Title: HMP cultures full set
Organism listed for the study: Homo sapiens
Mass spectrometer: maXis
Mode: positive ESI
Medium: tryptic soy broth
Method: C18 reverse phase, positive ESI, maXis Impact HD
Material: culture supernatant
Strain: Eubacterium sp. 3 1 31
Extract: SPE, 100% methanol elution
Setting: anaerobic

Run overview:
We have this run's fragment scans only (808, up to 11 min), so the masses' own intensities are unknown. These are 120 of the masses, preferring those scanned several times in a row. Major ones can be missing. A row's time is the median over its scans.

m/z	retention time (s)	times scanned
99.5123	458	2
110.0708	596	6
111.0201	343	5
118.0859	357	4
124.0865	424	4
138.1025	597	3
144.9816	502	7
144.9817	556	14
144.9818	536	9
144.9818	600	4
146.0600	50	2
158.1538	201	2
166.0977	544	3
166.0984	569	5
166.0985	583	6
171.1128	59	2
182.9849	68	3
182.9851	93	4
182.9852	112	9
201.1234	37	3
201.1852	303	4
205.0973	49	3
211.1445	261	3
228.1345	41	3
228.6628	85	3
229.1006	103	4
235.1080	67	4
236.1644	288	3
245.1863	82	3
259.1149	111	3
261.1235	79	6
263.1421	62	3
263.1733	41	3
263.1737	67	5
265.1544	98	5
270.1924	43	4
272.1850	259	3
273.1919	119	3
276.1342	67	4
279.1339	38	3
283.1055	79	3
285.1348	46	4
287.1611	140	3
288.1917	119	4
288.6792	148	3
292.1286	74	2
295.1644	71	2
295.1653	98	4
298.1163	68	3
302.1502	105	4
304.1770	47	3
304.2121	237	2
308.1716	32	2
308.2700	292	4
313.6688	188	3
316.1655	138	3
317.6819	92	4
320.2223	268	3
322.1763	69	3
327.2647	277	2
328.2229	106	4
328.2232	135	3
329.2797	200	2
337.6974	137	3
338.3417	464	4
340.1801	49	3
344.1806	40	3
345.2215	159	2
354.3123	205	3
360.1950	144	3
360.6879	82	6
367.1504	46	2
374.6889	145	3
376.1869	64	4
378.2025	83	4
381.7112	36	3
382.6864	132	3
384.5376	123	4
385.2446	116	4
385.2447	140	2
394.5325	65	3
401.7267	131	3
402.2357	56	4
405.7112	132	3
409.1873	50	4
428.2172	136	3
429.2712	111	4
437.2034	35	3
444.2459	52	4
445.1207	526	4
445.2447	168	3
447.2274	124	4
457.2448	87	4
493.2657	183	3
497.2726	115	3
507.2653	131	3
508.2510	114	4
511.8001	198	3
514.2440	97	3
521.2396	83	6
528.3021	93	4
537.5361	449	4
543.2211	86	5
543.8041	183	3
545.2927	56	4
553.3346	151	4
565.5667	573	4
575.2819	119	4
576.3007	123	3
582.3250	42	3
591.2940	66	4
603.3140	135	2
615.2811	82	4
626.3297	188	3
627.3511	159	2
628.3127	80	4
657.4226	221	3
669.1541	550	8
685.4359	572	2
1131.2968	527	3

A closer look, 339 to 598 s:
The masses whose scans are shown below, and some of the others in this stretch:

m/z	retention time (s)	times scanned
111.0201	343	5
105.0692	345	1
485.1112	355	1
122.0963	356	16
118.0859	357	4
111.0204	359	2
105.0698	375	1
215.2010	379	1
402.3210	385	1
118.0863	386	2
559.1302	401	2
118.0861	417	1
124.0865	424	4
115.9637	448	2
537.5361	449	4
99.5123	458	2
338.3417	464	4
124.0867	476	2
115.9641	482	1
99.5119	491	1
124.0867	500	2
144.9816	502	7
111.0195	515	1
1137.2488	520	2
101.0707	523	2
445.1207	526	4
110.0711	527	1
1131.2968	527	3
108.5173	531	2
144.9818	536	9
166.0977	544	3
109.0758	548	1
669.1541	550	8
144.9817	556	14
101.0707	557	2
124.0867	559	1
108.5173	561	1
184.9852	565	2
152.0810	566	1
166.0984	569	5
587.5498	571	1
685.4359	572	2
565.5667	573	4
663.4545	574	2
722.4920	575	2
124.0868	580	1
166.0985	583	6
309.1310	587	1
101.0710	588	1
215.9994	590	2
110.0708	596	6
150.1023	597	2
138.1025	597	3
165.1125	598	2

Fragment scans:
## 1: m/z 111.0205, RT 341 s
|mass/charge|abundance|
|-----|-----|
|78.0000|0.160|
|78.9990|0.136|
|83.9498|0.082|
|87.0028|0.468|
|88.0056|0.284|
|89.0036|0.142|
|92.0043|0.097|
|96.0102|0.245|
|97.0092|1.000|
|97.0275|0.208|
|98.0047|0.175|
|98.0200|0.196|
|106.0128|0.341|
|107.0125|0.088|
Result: Composition C2H8O3P+; not identified further. A better scan would help confirm this. Some main peaks are unassigned, so the spectrum may be mixed.

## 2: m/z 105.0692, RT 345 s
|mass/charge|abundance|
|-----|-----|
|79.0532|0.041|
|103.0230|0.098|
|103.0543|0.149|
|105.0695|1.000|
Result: Composition C8H9+; not identified further. A better scan would help confirm this.

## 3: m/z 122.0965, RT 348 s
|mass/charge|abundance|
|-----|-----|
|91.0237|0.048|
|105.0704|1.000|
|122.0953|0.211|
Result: Composition C8H12N+; not identified further. Likely class: Benzene and substituted derivatives. A better scan would help confirm this.
Annotated peaks:
- 105.0704 = C8H9+ loss of NH3
- 122.0953 = C8H12N+ precursor

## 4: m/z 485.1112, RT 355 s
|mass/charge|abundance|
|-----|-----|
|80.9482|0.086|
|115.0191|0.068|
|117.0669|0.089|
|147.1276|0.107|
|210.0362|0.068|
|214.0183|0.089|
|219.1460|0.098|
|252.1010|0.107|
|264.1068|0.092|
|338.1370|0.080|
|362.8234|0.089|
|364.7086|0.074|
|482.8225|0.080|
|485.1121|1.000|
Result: Ion formula probably C23H21F3N2NaO3S+. Another ion of the same compound would help confirm this.

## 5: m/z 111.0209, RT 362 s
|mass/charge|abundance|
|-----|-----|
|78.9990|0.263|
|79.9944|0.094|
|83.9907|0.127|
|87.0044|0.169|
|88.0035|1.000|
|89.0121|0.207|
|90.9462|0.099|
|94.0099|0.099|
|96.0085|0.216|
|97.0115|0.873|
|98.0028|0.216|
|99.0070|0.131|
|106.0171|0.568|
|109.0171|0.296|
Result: By mass alone: 96.0085 C4H2NO2+.

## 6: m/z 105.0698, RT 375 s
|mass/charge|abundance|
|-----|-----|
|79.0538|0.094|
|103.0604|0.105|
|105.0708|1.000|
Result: Composition C8H9+; not identified further. A better scan would help confirm this.

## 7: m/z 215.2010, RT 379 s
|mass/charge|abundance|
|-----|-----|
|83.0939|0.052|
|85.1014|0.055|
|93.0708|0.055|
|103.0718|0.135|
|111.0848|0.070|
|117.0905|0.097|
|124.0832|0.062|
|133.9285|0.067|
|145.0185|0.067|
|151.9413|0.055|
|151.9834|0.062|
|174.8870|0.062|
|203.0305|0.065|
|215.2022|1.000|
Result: By mass alone: 85.1014 C6H13+.

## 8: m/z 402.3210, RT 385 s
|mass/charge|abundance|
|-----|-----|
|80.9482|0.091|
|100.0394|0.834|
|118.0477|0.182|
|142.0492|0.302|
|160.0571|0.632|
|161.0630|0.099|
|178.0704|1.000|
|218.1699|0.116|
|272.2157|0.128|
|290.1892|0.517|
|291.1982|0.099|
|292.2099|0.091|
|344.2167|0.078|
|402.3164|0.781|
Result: By mass alone: 142.0492 C6H8NO3+, 100.0394 C4H6NO2+.

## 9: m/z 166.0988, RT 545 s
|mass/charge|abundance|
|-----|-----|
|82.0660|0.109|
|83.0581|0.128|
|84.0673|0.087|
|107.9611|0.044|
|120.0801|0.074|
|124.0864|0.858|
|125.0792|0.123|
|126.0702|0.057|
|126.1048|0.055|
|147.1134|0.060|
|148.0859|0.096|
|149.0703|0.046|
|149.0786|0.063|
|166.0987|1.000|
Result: By mass alone: 120.0801 C8H10N+, 82.0660 C5H8N+.

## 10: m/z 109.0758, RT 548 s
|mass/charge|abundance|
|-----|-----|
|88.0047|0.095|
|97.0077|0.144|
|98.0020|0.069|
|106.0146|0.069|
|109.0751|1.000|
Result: Ion formula probably C6H9N2+. A better scan would help confirm this.

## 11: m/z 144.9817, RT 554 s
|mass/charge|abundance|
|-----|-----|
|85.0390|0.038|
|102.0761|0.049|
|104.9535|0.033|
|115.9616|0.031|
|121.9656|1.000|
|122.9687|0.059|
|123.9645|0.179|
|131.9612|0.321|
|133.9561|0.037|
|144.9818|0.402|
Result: Reads as inorganic or metal-containing ion.

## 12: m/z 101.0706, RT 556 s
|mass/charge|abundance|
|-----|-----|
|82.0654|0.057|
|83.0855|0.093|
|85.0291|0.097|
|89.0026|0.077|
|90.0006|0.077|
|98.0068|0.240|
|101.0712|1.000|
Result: Ion formula probably C4H9N2O+. A better scan would help confirm this.

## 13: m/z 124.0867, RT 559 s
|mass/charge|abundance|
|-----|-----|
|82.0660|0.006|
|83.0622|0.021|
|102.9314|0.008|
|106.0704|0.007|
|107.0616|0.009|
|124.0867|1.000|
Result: Composition C6H10N3+; not identified further.

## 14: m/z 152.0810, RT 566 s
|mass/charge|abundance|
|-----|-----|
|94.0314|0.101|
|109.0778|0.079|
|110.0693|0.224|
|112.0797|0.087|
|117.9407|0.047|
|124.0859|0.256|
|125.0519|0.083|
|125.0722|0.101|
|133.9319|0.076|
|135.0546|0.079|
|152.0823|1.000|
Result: Ion formula probably C7H10N3O+. A better scan would help confirm this.

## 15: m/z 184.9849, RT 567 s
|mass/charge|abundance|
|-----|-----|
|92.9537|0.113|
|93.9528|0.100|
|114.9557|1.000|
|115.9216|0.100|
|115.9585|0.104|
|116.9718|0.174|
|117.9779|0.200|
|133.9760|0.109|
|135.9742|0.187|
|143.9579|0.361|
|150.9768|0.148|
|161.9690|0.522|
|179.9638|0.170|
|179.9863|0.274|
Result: Reads as inorganic or metal-containing ion. A better scan would help confirm this.

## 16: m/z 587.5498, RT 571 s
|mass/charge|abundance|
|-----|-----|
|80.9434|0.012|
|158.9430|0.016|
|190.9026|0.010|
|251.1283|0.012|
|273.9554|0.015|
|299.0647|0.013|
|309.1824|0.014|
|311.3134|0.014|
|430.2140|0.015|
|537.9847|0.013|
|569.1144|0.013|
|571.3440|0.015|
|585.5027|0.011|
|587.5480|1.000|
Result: Composition C36H72N2NaO2+; not identified further. Another ion of the same compound would help confirm this.

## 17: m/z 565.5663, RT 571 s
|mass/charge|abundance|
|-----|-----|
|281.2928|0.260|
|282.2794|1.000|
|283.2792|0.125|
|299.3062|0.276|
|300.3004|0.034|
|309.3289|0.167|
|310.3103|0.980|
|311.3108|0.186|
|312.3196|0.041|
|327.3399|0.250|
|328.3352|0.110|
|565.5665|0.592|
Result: Likely N-[2-(hexadecanoylamino)ethyl]octadecanamide, CCCCCCCCCCCCCCCCCC(=O)NCCNC(=O)CCCCCCCCCCCCCCC or a close isomer (C36H72N2O2, [M+H]+). Likely class: Fatty Acyls. A better scan would help confirm this.
Annotated peaks:
- 281.2928 = C18H37N2+
- 282.2794 = C18H36NO+
- 299.3062 = C18H39N2O+
- 310.3103 = C20H40NO+
- 565.5665 = C36H73N2O2+ precursor

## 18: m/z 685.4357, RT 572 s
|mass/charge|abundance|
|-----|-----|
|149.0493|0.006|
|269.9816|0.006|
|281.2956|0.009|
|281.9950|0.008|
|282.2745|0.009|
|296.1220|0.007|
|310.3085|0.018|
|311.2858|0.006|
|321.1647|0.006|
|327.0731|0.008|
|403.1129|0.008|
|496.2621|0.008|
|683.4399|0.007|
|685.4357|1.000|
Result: Ion formula probably C42H63NaO4P+. A better scan would help confirm this.

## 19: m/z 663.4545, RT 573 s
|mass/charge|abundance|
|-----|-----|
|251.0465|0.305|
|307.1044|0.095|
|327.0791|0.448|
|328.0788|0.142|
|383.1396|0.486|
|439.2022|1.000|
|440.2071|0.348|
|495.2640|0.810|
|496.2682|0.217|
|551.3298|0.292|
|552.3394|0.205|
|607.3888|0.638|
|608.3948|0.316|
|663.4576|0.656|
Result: Level 3: C42H63O4P | [M+H]+ | Tris(2,4-di-tert-butylphenyl)phosphate or isomer | CC(C)(C)c1ccc(OP(=O)(Oc2ccc(C(C)(C)C)cc2C(C)(C)C)Oc2ccc(C(C)(C)C)cc2C(C)(C)C)c(C(C)(C)C)c1.
Annotated peaks:
- 383.1396 = C22H24O4P+
- 439.2022 = C26H32O4P+
- 495.2640 = C30H40O4P+ loss of C12H24
- 551.3298 = C34H48O4P+ loss of C8H16
- 607.3888 = C38H56O4P+ loss of C4H8
- 663.4576 = C42H64O4P+ precursor

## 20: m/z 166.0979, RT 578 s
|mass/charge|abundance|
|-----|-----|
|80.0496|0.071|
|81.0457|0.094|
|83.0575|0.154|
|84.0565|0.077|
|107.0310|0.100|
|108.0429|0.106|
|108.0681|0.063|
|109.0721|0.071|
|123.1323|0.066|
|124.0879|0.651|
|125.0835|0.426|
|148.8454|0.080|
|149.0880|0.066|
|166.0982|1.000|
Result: Composition C8H12N3O+; not identified further. A better scan would help confirm this.

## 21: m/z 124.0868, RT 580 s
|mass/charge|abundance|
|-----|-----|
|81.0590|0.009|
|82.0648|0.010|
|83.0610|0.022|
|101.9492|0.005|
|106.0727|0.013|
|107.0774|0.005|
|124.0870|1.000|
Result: Composition C6H10N3+; not identified further.

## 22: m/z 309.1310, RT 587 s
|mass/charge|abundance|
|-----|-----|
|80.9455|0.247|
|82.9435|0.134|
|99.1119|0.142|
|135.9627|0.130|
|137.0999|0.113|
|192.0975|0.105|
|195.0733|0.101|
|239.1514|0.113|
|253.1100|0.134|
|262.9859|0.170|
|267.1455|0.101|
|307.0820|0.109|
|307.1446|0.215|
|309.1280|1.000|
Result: Ion formula probably C11H21N2O8+. The call may need more than this one scan.

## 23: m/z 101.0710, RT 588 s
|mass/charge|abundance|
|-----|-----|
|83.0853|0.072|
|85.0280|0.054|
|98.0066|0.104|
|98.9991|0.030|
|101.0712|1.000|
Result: Likely formula C4H8N2O ([M+H]+, ion C4H9N2O+).

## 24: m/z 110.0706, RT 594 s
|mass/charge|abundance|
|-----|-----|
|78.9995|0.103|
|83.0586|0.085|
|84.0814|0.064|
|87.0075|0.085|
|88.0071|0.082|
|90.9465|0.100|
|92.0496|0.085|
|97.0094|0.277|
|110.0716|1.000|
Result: Composition C5H8N3+; not identified further. A better scan would help confirm this.

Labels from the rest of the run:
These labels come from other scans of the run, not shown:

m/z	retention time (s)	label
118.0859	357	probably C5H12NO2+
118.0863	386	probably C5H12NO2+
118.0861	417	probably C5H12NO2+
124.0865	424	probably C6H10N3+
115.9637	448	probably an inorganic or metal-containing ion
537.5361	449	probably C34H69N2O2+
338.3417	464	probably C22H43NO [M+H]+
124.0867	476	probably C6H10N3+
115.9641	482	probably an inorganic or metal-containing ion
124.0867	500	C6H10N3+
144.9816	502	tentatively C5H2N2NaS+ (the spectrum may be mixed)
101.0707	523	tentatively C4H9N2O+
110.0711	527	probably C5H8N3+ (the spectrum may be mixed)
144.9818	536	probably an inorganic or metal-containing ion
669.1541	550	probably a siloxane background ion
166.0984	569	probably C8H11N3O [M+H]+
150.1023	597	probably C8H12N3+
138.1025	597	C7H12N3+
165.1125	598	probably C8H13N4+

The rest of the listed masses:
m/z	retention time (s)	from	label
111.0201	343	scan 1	probably C2H8O3P+ (the spectrum may be mixed)
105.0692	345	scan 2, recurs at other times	probably C8H9+ (perhaps background, or a peak's tail)
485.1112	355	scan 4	tentatively C23H21F3N2NaO3S+
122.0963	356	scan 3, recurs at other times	probably C8H12N+ (perhaps background, or a peak's tail)
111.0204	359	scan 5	unknown
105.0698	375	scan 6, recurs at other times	probably C8H9+ (perhaps background, or a peak's tail)
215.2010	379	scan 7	unknown
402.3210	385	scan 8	unknown
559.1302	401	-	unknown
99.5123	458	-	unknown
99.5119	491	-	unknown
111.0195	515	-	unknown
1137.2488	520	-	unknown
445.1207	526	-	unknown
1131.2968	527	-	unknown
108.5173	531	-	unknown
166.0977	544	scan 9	unknown
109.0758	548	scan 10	tentatively C6H9N2+
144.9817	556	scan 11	probably an inorganic or metal-containing ion
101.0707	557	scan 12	tentatively C4H9N2O+
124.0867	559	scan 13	probably C6H10N3+
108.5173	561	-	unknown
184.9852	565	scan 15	probably an inorganic or metal-containing ion
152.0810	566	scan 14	tentatively C7H10N3O+
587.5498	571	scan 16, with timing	probably [M+Na]+ of the molecule that gives 565.5667 (likely N-[2-(hexadecanoylamino)ethyl]octadecanamide or an isomer), usually a lab contaminant
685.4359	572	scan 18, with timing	probably [M+Na]+ of the molecule that gives 663.4545 (tentatively Tris(2,4-di-tert-butylphenyl)phosphate or an isomer), usually a lab contaminant
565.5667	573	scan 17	likely N-[2-(hexadecanoylamino)ethyl]octadecanamide or an isomer, C36H72N2O2 [M+H]+, usually a lab contaminant
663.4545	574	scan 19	tentatively Tris(2,4-di-tert-butylphenyl)phosphate or an isomer, C42H63O4P [M+H]+, usually a lab contaminant
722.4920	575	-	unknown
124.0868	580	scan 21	probably C6H10N3+
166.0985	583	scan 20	probably C8H12N3O+
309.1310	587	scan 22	tentatively C11H21N2O8+
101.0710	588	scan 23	probably C4H8N2O [M+H]+
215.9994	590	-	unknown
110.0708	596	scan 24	probably C5H8N3+

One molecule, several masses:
- At 573 s, 2 masses probably come from one molecule, likely N-[2-(hexadecanoylamino)ethyl]octadecanamide or an isomer (C36H72N2O2), usually a lab contaminant: 565.5667 [M+H]+ and 587.5498 [M+Na]+.
- At 574 s, 2 masses probably come from one molecule, tentatively Tris(2,4-di-tert-butylphenyl)phosphate or an isomer (C42H63O4P), usually a lab contaminant: 663.4545 [M+H]+ and 685.4359 [M+Na]+.